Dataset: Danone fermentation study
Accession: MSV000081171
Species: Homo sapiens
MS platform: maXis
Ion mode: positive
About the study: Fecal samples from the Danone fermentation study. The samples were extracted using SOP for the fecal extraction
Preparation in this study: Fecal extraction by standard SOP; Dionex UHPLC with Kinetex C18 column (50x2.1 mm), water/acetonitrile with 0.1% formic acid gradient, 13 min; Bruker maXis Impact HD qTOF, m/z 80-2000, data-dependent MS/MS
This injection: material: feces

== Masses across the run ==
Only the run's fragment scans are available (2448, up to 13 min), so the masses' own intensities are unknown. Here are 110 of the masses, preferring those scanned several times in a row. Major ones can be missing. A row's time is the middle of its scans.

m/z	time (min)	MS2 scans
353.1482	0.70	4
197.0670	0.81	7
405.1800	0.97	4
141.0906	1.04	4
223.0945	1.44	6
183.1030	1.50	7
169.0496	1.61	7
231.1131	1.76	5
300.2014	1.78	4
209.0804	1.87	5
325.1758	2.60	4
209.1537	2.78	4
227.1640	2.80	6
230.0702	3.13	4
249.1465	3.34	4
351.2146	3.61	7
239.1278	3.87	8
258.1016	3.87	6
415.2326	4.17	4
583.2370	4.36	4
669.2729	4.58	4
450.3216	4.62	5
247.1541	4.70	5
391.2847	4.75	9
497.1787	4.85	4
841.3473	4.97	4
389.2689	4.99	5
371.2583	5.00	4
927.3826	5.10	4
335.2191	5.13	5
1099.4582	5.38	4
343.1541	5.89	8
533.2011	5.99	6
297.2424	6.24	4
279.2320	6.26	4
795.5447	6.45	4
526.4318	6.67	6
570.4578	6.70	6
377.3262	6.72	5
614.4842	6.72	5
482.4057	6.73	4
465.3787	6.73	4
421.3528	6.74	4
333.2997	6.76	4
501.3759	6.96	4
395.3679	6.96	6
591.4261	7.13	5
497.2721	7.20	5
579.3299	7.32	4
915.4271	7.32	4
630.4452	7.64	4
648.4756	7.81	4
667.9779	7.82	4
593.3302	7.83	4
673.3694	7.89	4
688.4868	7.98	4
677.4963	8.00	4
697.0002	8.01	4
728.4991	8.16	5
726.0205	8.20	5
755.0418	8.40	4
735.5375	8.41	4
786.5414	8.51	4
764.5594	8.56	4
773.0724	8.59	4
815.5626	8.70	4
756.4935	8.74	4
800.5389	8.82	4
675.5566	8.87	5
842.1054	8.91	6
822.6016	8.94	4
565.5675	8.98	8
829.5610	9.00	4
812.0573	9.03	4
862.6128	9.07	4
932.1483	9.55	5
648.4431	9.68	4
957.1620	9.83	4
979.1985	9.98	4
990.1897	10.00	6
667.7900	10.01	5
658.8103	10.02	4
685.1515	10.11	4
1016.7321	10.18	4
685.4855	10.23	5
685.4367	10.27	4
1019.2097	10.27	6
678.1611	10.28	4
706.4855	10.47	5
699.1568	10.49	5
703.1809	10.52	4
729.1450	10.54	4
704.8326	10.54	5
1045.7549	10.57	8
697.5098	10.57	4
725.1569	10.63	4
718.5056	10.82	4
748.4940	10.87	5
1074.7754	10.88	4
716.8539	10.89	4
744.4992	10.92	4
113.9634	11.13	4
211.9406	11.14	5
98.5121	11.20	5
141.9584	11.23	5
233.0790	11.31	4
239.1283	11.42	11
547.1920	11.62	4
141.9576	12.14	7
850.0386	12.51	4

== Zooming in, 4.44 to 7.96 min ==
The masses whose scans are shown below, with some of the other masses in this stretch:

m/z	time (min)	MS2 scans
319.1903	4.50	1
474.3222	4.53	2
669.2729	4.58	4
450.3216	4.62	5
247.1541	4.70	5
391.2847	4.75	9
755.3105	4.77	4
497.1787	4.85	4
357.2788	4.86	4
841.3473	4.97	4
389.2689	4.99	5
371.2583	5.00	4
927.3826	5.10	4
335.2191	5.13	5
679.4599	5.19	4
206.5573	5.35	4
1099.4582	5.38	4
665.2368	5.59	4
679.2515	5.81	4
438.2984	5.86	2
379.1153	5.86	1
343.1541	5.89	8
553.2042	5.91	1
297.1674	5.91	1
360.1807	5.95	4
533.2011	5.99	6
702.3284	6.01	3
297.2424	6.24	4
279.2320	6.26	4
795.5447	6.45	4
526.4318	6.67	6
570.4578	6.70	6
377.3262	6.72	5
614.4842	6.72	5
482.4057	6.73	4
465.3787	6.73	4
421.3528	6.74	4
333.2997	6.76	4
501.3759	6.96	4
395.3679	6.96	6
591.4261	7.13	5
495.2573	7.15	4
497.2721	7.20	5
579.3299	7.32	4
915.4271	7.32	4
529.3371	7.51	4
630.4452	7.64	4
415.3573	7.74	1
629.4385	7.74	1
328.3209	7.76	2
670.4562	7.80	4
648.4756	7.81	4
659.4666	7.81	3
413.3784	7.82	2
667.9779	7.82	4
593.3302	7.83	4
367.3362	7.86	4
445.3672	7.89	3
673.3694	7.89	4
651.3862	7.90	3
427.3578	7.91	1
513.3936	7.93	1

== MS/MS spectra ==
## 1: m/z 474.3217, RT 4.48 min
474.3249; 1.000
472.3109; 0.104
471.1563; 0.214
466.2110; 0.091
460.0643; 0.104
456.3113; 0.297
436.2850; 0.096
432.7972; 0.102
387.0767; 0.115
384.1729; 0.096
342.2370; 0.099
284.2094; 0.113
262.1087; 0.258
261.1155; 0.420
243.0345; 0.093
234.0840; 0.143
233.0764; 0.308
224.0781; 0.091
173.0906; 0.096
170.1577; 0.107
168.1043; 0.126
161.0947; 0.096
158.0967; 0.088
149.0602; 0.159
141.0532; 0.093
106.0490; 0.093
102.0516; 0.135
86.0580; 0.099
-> Mass differences fit H2O to 456.3113. Fragments with one fitting formula: 158.0967 C11H12N+.

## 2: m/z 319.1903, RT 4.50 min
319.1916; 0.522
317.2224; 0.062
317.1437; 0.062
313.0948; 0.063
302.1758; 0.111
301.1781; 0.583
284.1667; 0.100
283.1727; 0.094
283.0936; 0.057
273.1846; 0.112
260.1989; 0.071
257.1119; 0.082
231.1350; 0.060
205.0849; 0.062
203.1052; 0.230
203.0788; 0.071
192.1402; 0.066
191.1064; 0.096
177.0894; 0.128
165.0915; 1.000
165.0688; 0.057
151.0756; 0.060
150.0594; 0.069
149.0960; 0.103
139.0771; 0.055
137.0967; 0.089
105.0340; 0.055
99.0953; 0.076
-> Likely formula C19H26O4 ([M+H]+, ion C19H27O4+). Estimated probability 0.78.
Fragment ions:
- m/z 105.0340 C7H5O+
- m/z 137.0967 C9H13O+
- m/z 149.0960 C10H13O+
- m/z 151.0756 C9H11O2+
- m/z 165.0688 C13H9+
- m/z 165.0915 C10H13O2+
- m/z 191.1064 C12H15O2+
- m/z 205.0849 C12H13O3+
- m/z 273.1846 C18H25O2+ loss of CH2O2
- m/z 319.1916 C19H27O4+ (precursor)

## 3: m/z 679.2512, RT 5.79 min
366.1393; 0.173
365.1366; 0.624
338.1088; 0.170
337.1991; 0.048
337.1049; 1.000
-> Likely formula C19H20O5 ([2M+Na]+, ion C38H40NaO10+). This ion alone may not settle the call. Estimated probability 0.76.
Fragment ions:
- m/z 337.1049 C18H18NaO5+

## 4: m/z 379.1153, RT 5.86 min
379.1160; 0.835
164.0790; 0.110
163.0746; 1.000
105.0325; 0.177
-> Tentative composition C20H20NaO6+. This scan alone may not settle the call. Estimated probability 0.81.
Fragment ions:
- m/z 105.0325 C7H5O+
- m/z 163.0746 C10H11O2+
- m/z 379.1160 C20H20NaO6+ (precursor)

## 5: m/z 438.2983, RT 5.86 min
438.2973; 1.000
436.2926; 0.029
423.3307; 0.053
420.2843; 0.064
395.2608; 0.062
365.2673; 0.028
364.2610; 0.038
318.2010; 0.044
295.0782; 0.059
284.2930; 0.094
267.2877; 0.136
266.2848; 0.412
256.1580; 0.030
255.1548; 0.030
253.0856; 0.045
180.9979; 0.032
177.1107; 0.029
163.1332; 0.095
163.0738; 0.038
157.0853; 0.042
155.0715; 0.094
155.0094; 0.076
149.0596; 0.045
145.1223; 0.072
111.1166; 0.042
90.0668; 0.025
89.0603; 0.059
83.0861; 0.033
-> Probably LPE O-16:1, C21H44NO6P, as [M+H]+. Estimated probability 0.75.
Fragment ions:
- m/z 83.0861 C6H11+
- m/z 111.1166 C8H15+
- m/z 145.1223 C8H17O2+
- m/z 149.0596 C9H9O2+
- m/z 155.0094 C3H8O5P+
- m/z 157.0853 C8H13O3+
- m/z 163.1332 C8H19O3+
- m/z 266.2848 C18H36N+
- m/z 364.2610 C18H39NO4P+ loss of C3H6O2
- m/z 438.2973 C21H45NO6P+ (precursor)

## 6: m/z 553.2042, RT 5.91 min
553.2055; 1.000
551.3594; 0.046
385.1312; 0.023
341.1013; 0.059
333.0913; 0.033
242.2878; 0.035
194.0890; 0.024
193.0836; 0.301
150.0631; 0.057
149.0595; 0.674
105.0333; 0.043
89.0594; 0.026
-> [M+Na]+ of C28H34O10; best candidate, uncertain: bis[2-(2-benzoyloxyethoxy)ethyl] hexanedioate, O=C(CCCCC(=O)OCCOCCOC(=O)c1ccccc1)OCCOCCOC(=O)c1ccccc1. Estimated probability 0.51.
Ranked candidates for C28H34O10 [M+Na]+:
- bis[2-(2-benzoyloxyethoxy)ethyl] hexanedioate, O=C(CCCCC(=O)OCCOCCOC(=O)c1ccccc1)OCCOCCOC(=O)c1ccccc1 (51%)
- something else (49%)
Fragment ions:
- m/z 105.0333 C7H5O+
- m/z 149.0595 C9H9O2+
- m/z 193.0836 C9H14NaO3+
- m/z 341.1013 C19H17O6+
- m/z 553.2055 C28H34NaO10+ (precursor)

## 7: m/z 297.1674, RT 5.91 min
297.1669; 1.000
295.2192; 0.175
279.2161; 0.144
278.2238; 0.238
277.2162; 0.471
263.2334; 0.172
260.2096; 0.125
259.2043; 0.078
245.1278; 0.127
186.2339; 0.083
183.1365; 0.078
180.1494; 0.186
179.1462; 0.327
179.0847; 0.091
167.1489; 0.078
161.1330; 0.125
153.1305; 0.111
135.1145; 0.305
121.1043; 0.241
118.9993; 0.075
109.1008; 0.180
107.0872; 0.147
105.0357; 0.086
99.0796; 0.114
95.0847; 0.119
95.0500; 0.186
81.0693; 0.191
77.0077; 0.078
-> Tentative composition C14H26NaO5+. The call may need more than this one scan.

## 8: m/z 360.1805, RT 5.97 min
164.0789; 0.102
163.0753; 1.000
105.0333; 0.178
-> [M+NH4]+ of C20H22O5; best candidate, uncertain: Di(propylene glycol) dibenzoate, CC(COCC(C)OC(=O)c1ccccc1)OC(=O)c1ccccc1. Estimated probability 0.51. Class: Benzene and substituted derivatives.
Ranked candidates for C20H22O5 [M+NH4]+:
- Di(propylene glycol) dibenzoate, CC(COCC(C)OC(=O)c1ccccc1)OC(=O)c1ccccc1 (51%)
- 2-(2-benzoyloxypropoxy)propyl benzoate, CC(COC(=O)c1ccccc1)OCC(C)OC(=O)c1ccccc1 (14%)
- 2-(1-benzoyloxypropan-2-yloxy)propyl benzoate, CC(COC(=O)c1ccccc1)OC(C)COC(=O)c1ccccc1 (6%)
- 3-(3-benzoyloxypropoxy)propyl benzoate, O=C(OCCCOCCCOC(=O)c1ccccc1)c1ccccc1 (4%)
- something else (25%)
Fragment ions:
- m/z 105.0333 C7H5O+
- m/z 163.0753 C10H11O2+

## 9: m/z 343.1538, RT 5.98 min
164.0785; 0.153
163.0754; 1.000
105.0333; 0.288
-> Elutes with scan 8, and the two masses fit one molecule, C20H22O5, as [M+NH4]+ there and [M+H]+ here. [M+H]+ of C20H22O5; probably Di(propylene glycol) dibenzoate, CC(COCC(C)OC(=O)c1ccccc1)OC(=O)c1ccccc1 or a near isomer. Estimated probability 0.84. Class: Benzene and substituted derivatives.
Ranked candidates for C20H22O5 [M+H]+:
- Di(propylene glycol) dibenzoate, CC(COCC(C)OC(=O)c1ccccc1)OC(=O)c1ccccc1 (34%)
- 2-(2-benzoyloxypropoxy)propyl benzoate, CC(COC(=O)c1ccccc1)OCC(C)OC(=O)c1ccccc1 (11%)
- 3-(3-benzoyloxypropoxy)propyl benzoate, O=C(OCCCOCCCOC(=O)c1ccccc1)c1ccccc1 (10%)
- 2-(1-benzoyloxypropan-2-yloxy)propyl benzoate, CC(COC(=O)c1ccccc1)OC(C)COC(=O)c1ccccc1 (9%)
- something else (36%)
Fragment ions:
- m/z 105.0333 C7H5O+
- m/z 163.0754 C10H11O2+

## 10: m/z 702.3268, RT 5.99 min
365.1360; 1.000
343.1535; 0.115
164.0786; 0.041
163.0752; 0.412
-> Comes out with scan 8, and together they fit one molecule, C20H22O5, as [M+NH4]+ there and [2M+NH4]+ here. The ion is then C40H48NO10+.

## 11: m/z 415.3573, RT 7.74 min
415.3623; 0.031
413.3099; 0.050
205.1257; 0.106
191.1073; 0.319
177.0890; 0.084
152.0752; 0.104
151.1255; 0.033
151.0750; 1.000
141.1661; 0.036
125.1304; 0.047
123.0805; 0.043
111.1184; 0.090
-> Tentative composition C28H47O2+. This scan alone may not settle the call. Estimated probability 0.81.
Ranked candidates for C28H46O2 [M+H]+:
- CC(C)=CCCC(C)CCCC(C)CCCC1(C)CCc2cc(O)c(C)c(C)c2O1 (5%)
- CC(C)=CCCC(C)CCCC(C)CCCC1(C)CCc2c(C)c(O)cc(C)c2O1 (3%)
- CC(=CCCC1(C)CCc2cc(O)c(C)c(C)c2O1)CCCC(C)CCCC(C)C (3%)
- CC(=CCCC(C)CCCC1(C)CCc2c(C)c(O)cc(C)c2O1)CCCC(C)C (3%)
- CC(=CCCC(C)CCCC1(C)CCc2cc(O)c(C)c(C)c2O1)CCCC(C)C (3%)
- something else (83%)
Fragment ions:
- m/z 123.0805 C8H11O+
- m/z 151.0750 C9H11O2+
- m/z 191.1073 C12H15O2+

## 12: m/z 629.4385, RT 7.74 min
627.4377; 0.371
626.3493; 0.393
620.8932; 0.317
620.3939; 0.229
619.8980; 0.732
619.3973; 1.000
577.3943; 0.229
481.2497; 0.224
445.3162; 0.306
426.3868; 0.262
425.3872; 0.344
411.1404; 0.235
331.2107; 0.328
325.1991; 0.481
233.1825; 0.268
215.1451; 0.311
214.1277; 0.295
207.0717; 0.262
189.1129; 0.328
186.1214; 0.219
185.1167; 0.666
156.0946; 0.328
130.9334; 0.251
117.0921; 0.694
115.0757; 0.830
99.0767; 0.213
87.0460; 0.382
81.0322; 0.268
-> Fragments with one fitting formula: 115.0757 C6H11O2+.

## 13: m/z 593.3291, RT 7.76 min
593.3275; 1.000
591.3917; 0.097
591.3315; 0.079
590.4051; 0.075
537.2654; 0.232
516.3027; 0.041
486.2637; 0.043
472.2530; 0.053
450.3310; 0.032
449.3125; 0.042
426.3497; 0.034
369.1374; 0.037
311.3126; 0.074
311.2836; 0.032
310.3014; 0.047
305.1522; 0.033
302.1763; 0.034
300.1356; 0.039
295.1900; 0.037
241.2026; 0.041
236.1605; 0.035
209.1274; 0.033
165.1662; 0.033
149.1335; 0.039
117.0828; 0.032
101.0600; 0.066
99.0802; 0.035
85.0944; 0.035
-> Mass differences fit C4H8 to 537.2654. Fragments with one fitting formula: 101.0600 C5H9O2+, 99.0802 C6H11O+.

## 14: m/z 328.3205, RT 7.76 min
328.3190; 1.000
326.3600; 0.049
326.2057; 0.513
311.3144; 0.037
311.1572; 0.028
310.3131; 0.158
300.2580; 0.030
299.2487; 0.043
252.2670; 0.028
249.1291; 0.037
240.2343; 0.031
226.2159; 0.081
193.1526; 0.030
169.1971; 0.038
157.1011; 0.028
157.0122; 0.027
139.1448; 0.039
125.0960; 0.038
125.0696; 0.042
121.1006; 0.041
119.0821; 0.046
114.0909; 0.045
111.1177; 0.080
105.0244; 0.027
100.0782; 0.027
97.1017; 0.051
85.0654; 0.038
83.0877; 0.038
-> Tentative composition C20H42NO2+.

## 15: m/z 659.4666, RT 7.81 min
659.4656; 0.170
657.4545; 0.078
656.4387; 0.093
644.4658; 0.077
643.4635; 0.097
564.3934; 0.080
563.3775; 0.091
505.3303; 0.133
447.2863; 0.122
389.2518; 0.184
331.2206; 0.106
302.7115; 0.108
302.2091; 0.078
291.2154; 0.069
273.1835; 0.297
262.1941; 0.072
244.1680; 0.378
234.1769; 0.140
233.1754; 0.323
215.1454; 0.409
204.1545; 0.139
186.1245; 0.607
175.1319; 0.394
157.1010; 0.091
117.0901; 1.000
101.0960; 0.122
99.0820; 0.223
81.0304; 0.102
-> Fragments with one fitting formula: 157.1010 C12H13+, 101.0960 C6H13O+.

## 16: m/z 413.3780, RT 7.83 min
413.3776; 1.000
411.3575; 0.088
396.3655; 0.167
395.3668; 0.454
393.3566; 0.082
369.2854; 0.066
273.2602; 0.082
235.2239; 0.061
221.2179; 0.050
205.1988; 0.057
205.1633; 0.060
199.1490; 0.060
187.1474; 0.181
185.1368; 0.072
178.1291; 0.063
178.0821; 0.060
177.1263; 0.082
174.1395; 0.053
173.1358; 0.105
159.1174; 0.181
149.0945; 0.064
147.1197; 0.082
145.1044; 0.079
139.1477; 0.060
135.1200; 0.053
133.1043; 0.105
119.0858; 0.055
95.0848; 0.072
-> Composition C29H49O+; not identified further.

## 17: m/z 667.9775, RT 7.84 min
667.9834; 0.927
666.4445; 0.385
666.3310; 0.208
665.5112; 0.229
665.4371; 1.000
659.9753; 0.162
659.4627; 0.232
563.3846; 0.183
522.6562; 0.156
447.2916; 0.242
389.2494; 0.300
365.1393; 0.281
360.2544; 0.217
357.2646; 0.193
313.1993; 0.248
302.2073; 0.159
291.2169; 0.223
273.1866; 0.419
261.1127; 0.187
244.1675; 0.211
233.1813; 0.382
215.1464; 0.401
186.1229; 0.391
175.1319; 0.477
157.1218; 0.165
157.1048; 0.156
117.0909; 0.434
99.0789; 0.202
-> Fragments with one fitting formula: 157.1218 C9H17O2+, 117.0909 C6H13O2+.

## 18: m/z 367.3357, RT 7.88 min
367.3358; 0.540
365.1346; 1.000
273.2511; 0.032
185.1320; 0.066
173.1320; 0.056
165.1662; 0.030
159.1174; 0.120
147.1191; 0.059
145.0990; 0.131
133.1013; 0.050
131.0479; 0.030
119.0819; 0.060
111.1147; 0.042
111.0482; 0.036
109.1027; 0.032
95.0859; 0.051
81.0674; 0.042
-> Composition C27H43+; not identified further. This scan alone may not settle the call. Much of the strong signal is not assigned to this ion.

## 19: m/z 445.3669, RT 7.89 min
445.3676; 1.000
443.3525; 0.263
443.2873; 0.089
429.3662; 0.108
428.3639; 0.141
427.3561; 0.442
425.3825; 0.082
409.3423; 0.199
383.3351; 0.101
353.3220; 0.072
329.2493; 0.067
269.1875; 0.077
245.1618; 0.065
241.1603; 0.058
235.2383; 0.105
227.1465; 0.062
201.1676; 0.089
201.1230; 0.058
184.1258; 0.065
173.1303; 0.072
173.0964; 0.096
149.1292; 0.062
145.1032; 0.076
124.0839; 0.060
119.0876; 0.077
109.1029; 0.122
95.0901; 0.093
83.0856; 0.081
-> Composition C29H49O3+; not identified further.

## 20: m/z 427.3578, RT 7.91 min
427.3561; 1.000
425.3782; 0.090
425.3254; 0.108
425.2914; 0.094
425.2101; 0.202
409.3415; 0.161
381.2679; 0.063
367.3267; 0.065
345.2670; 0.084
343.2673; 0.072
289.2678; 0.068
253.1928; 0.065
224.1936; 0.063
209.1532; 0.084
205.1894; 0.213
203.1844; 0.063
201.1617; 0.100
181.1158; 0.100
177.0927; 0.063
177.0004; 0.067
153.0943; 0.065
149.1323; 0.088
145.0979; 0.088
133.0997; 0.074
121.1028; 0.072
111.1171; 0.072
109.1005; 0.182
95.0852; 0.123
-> Composition C29H47O2+; not identified further. This scan alone may not settle the call.

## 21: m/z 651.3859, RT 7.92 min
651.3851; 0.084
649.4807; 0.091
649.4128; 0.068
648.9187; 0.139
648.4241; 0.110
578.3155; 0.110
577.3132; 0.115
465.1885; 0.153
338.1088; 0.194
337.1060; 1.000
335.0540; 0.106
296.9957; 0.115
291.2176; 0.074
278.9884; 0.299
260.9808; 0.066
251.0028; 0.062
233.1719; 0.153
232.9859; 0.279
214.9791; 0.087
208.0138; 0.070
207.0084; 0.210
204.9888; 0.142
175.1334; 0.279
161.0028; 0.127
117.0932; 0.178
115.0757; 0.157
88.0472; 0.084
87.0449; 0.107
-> Tentative composition C39H55O8+. This scan alone may not settle the call. Estimated probability 0.79.
Fragment ions:
- m/z 87.0449 C4H7O2+
- m/z 115.0757 C6H11O2+
- m/z 175.1334 C9H19O3+
- m/z 335.0540 C19H11O6+
- m/z 337.1060 C20H17O5+
- m/z 465.1885 C27H29O7+
- m/z 577.3132 C35H45O7+ loss of C4H10O
- m/z 651.3851 C39H55O8+ (precursor)

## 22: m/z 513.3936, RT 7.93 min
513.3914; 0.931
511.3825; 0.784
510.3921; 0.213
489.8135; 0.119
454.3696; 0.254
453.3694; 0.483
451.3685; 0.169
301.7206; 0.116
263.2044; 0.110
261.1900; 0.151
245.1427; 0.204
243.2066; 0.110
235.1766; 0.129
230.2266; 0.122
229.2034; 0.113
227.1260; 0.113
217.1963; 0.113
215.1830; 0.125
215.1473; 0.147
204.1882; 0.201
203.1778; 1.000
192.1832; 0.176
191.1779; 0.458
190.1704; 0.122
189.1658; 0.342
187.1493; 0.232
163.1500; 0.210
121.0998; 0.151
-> Composition C33H53O4+; not identified further.

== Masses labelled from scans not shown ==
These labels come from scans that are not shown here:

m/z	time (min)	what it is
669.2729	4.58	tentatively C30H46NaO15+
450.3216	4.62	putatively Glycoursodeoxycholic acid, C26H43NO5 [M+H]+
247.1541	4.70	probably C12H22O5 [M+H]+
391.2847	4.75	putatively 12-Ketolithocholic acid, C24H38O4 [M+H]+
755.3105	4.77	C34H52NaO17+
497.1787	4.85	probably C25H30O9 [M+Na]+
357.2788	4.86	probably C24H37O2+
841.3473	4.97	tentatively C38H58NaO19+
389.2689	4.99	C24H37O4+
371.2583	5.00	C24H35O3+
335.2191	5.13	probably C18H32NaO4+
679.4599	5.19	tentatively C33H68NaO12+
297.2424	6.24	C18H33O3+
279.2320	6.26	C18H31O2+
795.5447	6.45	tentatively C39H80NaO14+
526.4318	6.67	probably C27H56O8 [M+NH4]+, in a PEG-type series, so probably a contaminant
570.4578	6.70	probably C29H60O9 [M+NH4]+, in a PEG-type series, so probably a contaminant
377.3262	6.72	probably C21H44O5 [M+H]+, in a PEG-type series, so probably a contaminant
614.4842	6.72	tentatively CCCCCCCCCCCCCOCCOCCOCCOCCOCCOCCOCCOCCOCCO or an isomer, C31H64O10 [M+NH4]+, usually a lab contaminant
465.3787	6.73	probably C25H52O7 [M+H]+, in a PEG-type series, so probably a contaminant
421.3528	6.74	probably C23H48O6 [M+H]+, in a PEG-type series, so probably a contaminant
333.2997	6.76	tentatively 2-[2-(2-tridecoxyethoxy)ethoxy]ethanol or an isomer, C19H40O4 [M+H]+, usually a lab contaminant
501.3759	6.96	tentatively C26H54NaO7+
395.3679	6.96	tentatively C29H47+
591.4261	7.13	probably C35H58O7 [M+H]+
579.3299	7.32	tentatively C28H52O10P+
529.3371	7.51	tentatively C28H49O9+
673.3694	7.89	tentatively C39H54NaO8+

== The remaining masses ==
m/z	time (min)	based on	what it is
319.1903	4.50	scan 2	probably C19H26O4 [M+H]+
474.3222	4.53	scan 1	not assigned
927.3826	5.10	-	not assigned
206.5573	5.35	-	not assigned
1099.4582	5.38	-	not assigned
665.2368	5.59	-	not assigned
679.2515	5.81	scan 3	probably C19H20O5 [2M+Na]+
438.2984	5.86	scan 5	likely LPE O-16:1, C21H44NO6P [M+H]+
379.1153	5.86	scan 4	tentatively C20H20NaO6+
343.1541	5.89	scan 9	likely Di(propylene glycol) dibenzoate or an isomer, C20H22O5 [M+H]+, usually a lab contaminant
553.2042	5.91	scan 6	tentatively bis[2-(2-benzoyloxyethoxy)ethyl] hexanedioate, C28H34O10 [M+Na]+, usually a lab contaminant
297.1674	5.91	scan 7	tentatively C14H26NaO5+
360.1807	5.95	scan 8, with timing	probably [M+NH4]+ of the molecule that gives 343.1541 (likely Di(propylene glycol) dibenzoate or an isomer), usually a lab contaminant
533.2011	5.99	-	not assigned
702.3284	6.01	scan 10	probably C40H48NO10+
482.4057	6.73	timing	probably [M+NH4]+ of the molecule that gives 465.3787 (C25H52O7), in a PEG-type series, so probably a contaminant
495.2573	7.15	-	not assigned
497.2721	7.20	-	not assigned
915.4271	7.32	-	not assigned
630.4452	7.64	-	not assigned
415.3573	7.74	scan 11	tentatively C28H47O2+
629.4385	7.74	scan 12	not assigned
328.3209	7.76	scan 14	tentatively C20H42NO2+
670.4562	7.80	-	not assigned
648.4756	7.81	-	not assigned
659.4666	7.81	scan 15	not assigned
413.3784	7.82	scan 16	probably C29H49O+
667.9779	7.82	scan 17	not assigned
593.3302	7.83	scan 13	not assigned
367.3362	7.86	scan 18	probably C27H43+ (the spectrum may be mixed)
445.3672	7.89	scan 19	probably C29H49O3+
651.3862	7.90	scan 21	tentatively C39H55O8+
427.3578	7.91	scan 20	probably C29H47O2+
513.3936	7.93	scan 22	probably C33H53O4+

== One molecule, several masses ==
- At 5.89 min, 2 masses probably come from one molecule, likely Di(propylene glycol) dibenzoate or an isomer (C20H22O5), usually a lab contaminant: 343.1541 [M+H]+ and 360.1807 [M+NH4]+.
- At 6.73 min, 2 masses probably come from one molecule, C25H52O7, in a PEG-type series, so probably a contaminant: 465.3787 [M+H]+ and 482.4057 [M+NH4]+.